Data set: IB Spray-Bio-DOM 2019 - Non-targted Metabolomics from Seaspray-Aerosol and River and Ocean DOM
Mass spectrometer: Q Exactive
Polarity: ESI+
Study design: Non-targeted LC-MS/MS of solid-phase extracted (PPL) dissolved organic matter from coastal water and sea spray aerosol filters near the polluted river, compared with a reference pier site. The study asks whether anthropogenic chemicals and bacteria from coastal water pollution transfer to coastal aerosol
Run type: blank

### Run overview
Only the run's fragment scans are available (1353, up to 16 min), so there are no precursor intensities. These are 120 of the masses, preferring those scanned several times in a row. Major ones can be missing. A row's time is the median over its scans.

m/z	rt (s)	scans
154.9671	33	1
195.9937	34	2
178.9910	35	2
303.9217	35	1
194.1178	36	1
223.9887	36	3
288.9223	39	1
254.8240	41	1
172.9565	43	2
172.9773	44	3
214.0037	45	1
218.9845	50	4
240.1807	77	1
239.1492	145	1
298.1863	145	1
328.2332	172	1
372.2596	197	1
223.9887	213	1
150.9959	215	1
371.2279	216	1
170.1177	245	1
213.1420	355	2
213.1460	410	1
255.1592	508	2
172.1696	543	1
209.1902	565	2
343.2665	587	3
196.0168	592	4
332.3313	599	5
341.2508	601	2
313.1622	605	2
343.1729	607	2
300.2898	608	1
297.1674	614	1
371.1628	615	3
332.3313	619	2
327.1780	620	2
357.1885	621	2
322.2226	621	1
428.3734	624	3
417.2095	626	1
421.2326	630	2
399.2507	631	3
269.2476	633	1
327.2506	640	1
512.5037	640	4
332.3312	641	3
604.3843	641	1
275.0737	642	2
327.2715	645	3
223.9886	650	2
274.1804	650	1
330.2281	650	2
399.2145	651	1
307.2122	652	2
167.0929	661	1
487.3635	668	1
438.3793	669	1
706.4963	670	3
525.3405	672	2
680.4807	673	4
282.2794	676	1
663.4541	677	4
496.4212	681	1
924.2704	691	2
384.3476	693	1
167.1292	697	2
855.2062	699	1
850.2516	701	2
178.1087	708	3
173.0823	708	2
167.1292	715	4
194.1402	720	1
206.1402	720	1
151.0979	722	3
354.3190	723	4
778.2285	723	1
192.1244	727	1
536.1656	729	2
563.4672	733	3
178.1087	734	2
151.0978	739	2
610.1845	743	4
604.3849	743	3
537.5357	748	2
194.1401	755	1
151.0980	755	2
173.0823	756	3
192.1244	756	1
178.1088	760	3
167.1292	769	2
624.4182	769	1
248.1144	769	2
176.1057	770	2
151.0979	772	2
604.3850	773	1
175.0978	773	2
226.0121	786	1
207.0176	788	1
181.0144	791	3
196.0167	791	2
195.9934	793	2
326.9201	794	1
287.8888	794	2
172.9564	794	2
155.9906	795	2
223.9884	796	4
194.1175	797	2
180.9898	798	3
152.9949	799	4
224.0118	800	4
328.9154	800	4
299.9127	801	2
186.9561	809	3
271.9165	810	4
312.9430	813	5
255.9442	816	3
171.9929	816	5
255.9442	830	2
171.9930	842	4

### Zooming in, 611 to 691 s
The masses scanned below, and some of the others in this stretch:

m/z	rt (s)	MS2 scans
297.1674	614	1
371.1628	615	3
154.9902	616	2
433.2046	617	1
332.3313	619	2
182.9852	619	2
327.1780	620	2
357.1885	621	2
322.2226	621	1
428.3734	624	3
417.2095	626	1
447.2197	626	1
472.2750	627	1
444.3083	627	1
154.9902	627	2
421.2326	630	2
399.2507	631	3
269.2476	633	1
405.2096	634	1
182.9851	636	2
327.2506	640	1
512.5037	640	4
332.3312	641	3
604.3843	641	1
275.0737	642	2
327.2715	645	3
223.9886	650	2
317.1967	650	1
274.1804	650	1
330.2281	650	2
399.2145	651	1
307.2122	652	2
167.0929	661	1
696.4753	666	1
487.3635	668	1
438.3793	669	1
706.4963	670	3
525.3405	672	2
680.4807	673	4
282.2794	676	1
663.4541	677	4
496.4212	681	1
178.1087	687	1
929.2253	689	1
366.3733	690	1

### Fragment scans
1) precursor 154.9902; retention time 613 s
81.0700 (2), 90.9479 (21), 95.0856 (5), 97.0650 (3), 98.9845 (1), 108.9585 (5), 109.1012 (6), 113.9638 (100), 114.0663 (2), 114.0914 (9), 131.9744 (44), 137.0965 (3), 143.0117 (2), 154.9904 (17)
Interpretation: Likely iron adduct ion: FeC4H7N2O+.

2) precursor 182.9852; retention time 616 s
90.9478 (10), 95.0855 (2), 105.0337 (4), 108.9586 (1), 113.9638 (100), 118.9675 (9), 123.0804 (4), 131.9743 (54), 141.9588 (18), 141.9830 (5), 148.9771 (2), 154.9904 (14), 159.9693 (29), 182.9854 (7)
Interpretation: Likely inorganic or metal-containing ion.

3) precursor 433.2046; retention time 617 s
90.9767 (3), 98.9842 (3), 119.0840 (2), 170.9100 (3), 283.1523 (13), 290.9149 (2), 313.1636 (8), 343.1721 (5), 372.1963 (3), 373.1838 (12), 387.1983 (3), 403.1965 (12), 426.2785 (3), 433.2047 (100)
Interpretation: Precursor loses CH2O2 to 387.1983, C2H4O2 to 373.1838. Formula: undetermined. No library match.

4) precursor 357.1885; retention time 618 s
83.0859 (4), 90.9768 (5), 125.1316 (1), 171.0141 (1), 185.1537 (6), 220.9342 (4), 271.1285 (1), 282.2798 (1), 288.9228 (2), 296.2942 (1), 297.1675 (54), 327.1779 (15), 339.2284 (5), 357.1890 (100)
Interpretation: C16H30NaO7+; most likely C16H30O7 as [M+Na]+. No structure assigned.
Peak formulas, by exact mass: 357.1890 = C16H30NaO7+ (precursor); 327.1779 = C15H28NaO6+ loss of CH2O; 297.1675 = C14H26NaO5+ loss of C2H4O2; 185.1537 = C11H21O2+ loss of C5H9NaO5; 83.0859 = C6H11+

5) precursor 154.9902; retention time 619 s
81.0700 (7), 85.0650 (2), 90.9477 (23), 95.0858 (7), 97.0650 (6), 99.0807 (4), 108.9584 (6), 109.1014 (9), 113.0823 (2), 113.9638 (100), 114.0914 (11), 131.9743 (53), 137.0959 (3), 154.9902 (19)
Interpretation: Likely iron adduct ion: FeC4H7N2O+.

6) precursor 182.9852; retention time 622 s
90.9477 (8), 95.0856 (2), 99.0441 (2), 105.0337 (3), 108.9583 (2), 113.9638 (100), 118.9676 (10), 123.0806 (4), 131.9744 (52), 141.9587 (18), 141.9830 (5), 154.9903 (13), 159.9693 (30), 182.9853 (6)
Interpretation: Likely inorganic or metal-containing ion.

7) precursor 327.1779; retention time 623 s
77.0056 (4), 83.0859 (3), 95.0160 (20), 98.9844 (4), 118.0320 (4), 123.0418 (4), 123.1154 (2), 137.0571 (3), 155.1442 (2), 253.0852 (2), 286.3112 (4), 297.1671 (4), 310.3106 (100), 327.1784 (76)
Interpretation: Ion formula probably C15H28NaO6+. A better scan would help confirm this.

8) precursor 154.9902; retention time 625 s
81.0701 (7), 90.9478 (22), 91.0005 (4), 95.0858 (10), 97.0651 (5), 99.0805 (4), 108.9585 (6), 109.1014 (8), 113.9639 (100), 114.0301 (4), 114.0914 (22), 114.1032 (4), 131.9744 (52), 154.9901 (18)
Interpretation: Likely iron adduct ion: FeC4H7N2O+.

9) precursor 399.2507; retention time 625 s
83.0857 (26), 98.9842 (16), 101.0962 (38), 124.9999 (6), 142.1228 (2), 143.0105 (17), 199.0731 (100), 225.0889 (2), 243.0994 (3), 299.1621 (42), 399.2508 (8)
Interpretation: [M+H]+, C18H39O7P, CCCCOCCOP(=O)(OCCOCCCC)OCCOCCCC, Tri(butoxyethyl)phosphate [level 2].
Peak formulas, by exact mass: 399.2508 = C18H40O7P+ (precursor); 299.1621 = C12H28O6P+ (piece *OP(=O)(OCCOCCCC)OCCOCCCC); 243.0994 = C8H20O6P+ loss of C10H20O; 225.0889 = C8H18O5P+ loss of C10H22O2; 199.0731 = C6H16O5P+; 143.0105 = C2H8O5P+; 124.9999 = C2H6O4P+; 101.0962 = C6H13O+ (piece *CCOCCCC); 98.9842 = H4O4P+; 83.0857 = C6H11+

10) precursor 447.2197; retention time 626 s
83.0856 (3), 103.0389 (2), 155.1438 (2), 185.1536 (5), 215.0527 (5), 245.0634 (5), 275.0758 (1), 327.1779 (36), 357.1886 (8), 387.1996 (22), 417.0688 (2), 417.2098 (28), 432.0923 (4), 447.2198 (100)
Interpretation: C19H36NaO10+; most likely C19H36O10 as [M+Na]+. No structure assigned. This ion alone may not settle the call.
Peak formulas, by exact mass: 447.2198 = C19H36NaO10+ (precursor); 417.2098 = C18H34NaO9+ loss of CH2O; 387.1996 = C17H32NaO8+ loss of C2H4O2; 357.1886 = C16H30NaO7+ loss of C3H6O3; 327.1779 = C15H28NaO6+ loss of C4H8O4; 245.0634 = C8H14NaO7+; 215.0527 = C7H12NaO6+; 185.1536 = C11H21O2+; 155.1438 = C10H19O+; 103.0389 = C4H7O3+; 83.0856 = C6H11+

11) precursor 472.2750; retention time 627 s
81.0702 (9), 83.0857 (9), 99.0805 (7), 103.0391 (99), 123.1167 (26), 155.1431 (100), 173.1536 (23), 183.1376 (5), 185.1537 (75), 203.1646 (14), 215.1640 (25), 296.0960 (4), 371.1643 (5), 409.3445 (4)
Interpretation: C20H42NO11+; most likely C20H38O11 as [M+NH4]+. No structure assigned.
Peak formulas, by exact mass: 215.1640 = C12H23O3+; 203.1646 = C11H23O3+; 185.1537 = C11H21O2+; 183.1376 = C11H19O2+; 173.1536 = C10H21O2+; 155.1431 = C10H19O+; 123.1167 = C9H15+; 103.0391 = C4H7O3+; 99.0805 = C6H11O+; 83.0857 = C6H11+; 81.0702 = C6H9+

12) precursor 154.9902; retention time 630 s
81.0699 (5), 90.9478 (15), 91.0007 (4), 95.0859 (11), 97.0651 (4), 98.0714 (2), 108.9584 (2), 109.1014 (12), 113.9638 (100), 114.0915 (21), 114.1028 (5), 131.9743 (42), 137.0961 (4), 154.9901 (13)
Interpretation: Likely iron adduct ion: FeC4H7N2O+.

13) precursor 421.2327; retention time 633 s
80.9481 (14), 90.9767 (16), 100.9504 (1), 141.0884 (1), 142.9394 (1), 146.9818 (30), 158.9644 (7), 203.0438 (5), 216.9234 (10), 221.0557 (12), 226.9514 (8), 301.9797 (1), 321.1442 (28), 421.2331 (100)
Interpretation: Comes out with scan 9, and the two masses fit one molecule, C18H39O7P, as [M+H]+ there and [M+Na]+ here. [M+Na]+ of C18H39O7P, probably Tri(butoxyethyl)phosphate, CCCCOCCOP(=O)(OCCOCCCC)OCCOCCCC.
Possible structures for C18H39O7P [M+Na]+ (probability): Tri(butoxyethyl)phosphate, CCCCOCCOP(=O)(OCCOCCCC)OCCOCCCC: 88%; other: 12%
Peak formulas, by exact mass: 421.2331 = C18H39NaO7P+ (precursor); 321.1442 = C12H27NaO6P+ loss of C6H12O; 221.0557 = C6H15NaO5P+; 203.0438 = C6H13NaO4P+; 146.9818 = C2H5NaO4P+

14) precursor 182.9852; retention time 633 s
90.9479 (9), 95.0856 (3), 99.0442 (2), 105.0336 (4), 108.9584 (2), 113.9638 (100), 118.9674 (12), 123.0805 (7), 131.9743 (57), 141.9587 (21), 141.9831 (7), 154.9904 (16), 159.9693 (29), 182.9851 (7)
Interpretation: Likely inorganic or metal-containing ion. A better scan would help confirm this.

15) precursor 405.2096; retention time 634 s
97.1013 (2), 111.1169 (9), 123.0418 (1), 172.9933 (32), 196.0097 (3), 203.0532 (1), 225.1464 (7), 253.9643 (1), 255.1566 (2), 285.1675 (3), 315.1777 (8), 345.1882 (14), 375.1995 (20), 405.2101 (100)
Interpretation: Precursor loses CH2O to 375.1995, C2H4O2 to 345.1882, C6H12O6 to 225.1464. Candidate ion formulas, none certain: C17H34NaO9+ 0.47. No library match.

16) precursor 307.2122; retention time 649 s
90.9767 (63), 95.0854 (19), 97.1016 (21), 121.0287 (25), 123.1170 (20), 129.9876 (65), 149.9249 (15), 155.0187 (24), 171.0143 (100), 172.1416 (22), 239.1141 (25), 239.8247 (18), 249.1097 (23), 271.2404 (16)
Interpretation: Formula: undetermined. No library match.

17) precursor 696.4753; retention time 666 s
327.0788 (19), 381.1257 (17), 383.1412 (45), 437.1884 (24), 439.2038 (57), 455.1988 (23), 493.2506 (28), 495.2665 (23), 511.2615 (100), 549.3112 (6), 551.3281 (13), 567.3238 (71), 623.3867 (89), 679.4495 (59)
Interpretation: Ion formula probably C42H67NO5P+.
Peak formulas, by exact mass: 679.4495 = C42H64O5P+ loss of NH3; 623.3867 = C38H56O5P+ loss of C4H11N; 567.3238 = C34H48O5P+ loss of C8H19N; 551.3281 = C34H48O4P+ loss of C8H19NO; 511.2615 = C30H40O5P+ loss of C12H27N; 495.2665 = C30H40O4P+; 455.1988 = C26H32O5P+; 439.2038 = C26H32O4P+; 383.1412 = C22H24O4P+; 381.1257 = C22H22O4P+; 327.0788 = C18H16O4P+

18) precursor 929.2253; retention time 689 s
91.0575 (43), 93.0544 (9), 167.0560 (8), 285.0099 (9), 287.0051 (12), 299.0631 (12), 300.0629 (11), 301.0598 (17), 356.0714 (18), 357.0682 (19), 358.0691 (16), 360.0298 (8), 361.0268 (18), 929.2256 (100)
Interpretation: Formula: undetermined. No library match.

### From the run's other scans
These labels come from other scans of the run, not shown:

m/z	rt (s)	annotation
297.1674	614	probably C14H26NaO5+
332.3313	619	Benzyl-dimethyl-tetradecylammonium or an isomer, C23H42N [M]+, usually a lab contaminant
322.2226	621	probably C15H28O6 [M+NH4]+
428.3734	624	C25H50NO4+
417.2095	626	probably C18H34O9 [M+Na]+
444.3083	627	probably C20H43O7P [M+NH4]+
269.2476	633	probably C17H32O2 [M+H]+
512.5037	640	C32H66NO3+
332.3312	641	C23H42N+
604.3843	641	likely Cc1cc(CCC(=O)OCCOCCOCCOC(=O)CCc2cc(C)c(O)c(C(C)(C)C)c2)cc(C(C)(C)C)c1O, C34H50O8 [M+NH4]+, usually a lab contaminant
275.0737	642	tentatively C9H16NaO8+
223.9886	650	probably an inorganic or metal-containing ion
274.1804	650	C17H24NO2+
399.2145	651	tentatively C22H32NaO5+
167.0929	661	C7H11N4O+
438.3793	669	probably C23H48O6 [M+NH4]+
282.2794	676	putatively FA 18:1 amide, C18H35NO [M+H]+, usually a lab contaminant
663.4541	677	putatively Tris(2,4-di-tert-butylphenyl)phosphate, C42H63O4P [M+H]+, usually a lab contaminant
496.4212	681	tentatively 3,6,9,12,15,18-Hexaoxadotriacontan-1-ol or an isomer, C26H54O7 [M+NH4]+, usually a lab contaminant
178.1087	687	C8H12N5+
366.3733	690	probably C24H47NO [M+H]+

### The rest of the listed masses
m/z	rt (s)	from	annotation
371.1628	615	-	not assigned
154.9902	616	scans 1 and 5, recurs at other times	probably an iron adduct ion (perhaps background, or a peak's tail)
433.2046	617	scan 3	not assigned
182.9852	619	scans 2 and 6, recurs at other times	probably an inorganic or metal-containing ion (perhaps background, or a peak's tail)
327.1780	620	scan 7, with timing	probably [M+Na]+ of the molecule that gives 322.2226 (C15H28O6)
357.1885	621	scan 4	probably C16H30O7 [M+Na]+
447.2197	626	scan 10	probably C19H36O10 [M+Na]+
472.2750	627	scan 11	probably C20H38O11 [M+NH4]+
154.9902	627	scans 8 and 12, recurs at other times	probably an iron adduct ion (perhaps background, or a peak's tail)
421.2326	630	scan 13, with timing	probably [M+Na]+ of the molecule that gives 399.2507 (putatively Tri(butoxyethyl)phosphate), usually a lab contaminant
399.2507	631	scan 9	putatively Tri(butoxyethyl)phosphate, C18H39O7P [M+H]+, usually a lab contaminant
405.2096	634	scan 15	not assigned
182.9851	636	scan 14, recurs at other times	probably an inorganic or metal-containing ion (perhaps background, or a peak's tail)
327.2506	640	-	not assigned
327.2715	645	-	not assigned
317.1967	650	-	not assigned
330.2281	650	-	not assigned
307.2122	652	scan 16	not assigned
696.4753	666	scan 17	tentatively C42H67NO5P+
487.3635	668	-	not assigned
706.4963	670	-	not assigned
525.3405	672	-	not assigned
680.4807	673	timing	probably [M+NH4]+ of the molecule that gives 663.4541 (putatively Tris(2,4-di-tert-butylphenyl)phosphate), usually a lab contaminant
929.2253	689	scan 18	not assigned

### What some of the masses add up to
- At 621 s, 2 masses probably come from one molecule, C15H28O6: 322.2226 [M+NH4]+ and 327.1780 [M+Na]+.
- At 631 s, 2 masses probably come from one molecule, putatively Tri(butoxyethyl)phosphate (C18H39O7P), usually a lab contaminant: 399.2507 [M+H]+ and 421.2326 [M+Na]+.
- At 677 s, 2 masses probably come from one molecule, putatively Tris(2,4-di-tert-butylphenyl)phosphate (C42H63O4P), usually a lab contaminant: 663.4541 [M+H]+ and 680.4807 [M+NH4]+.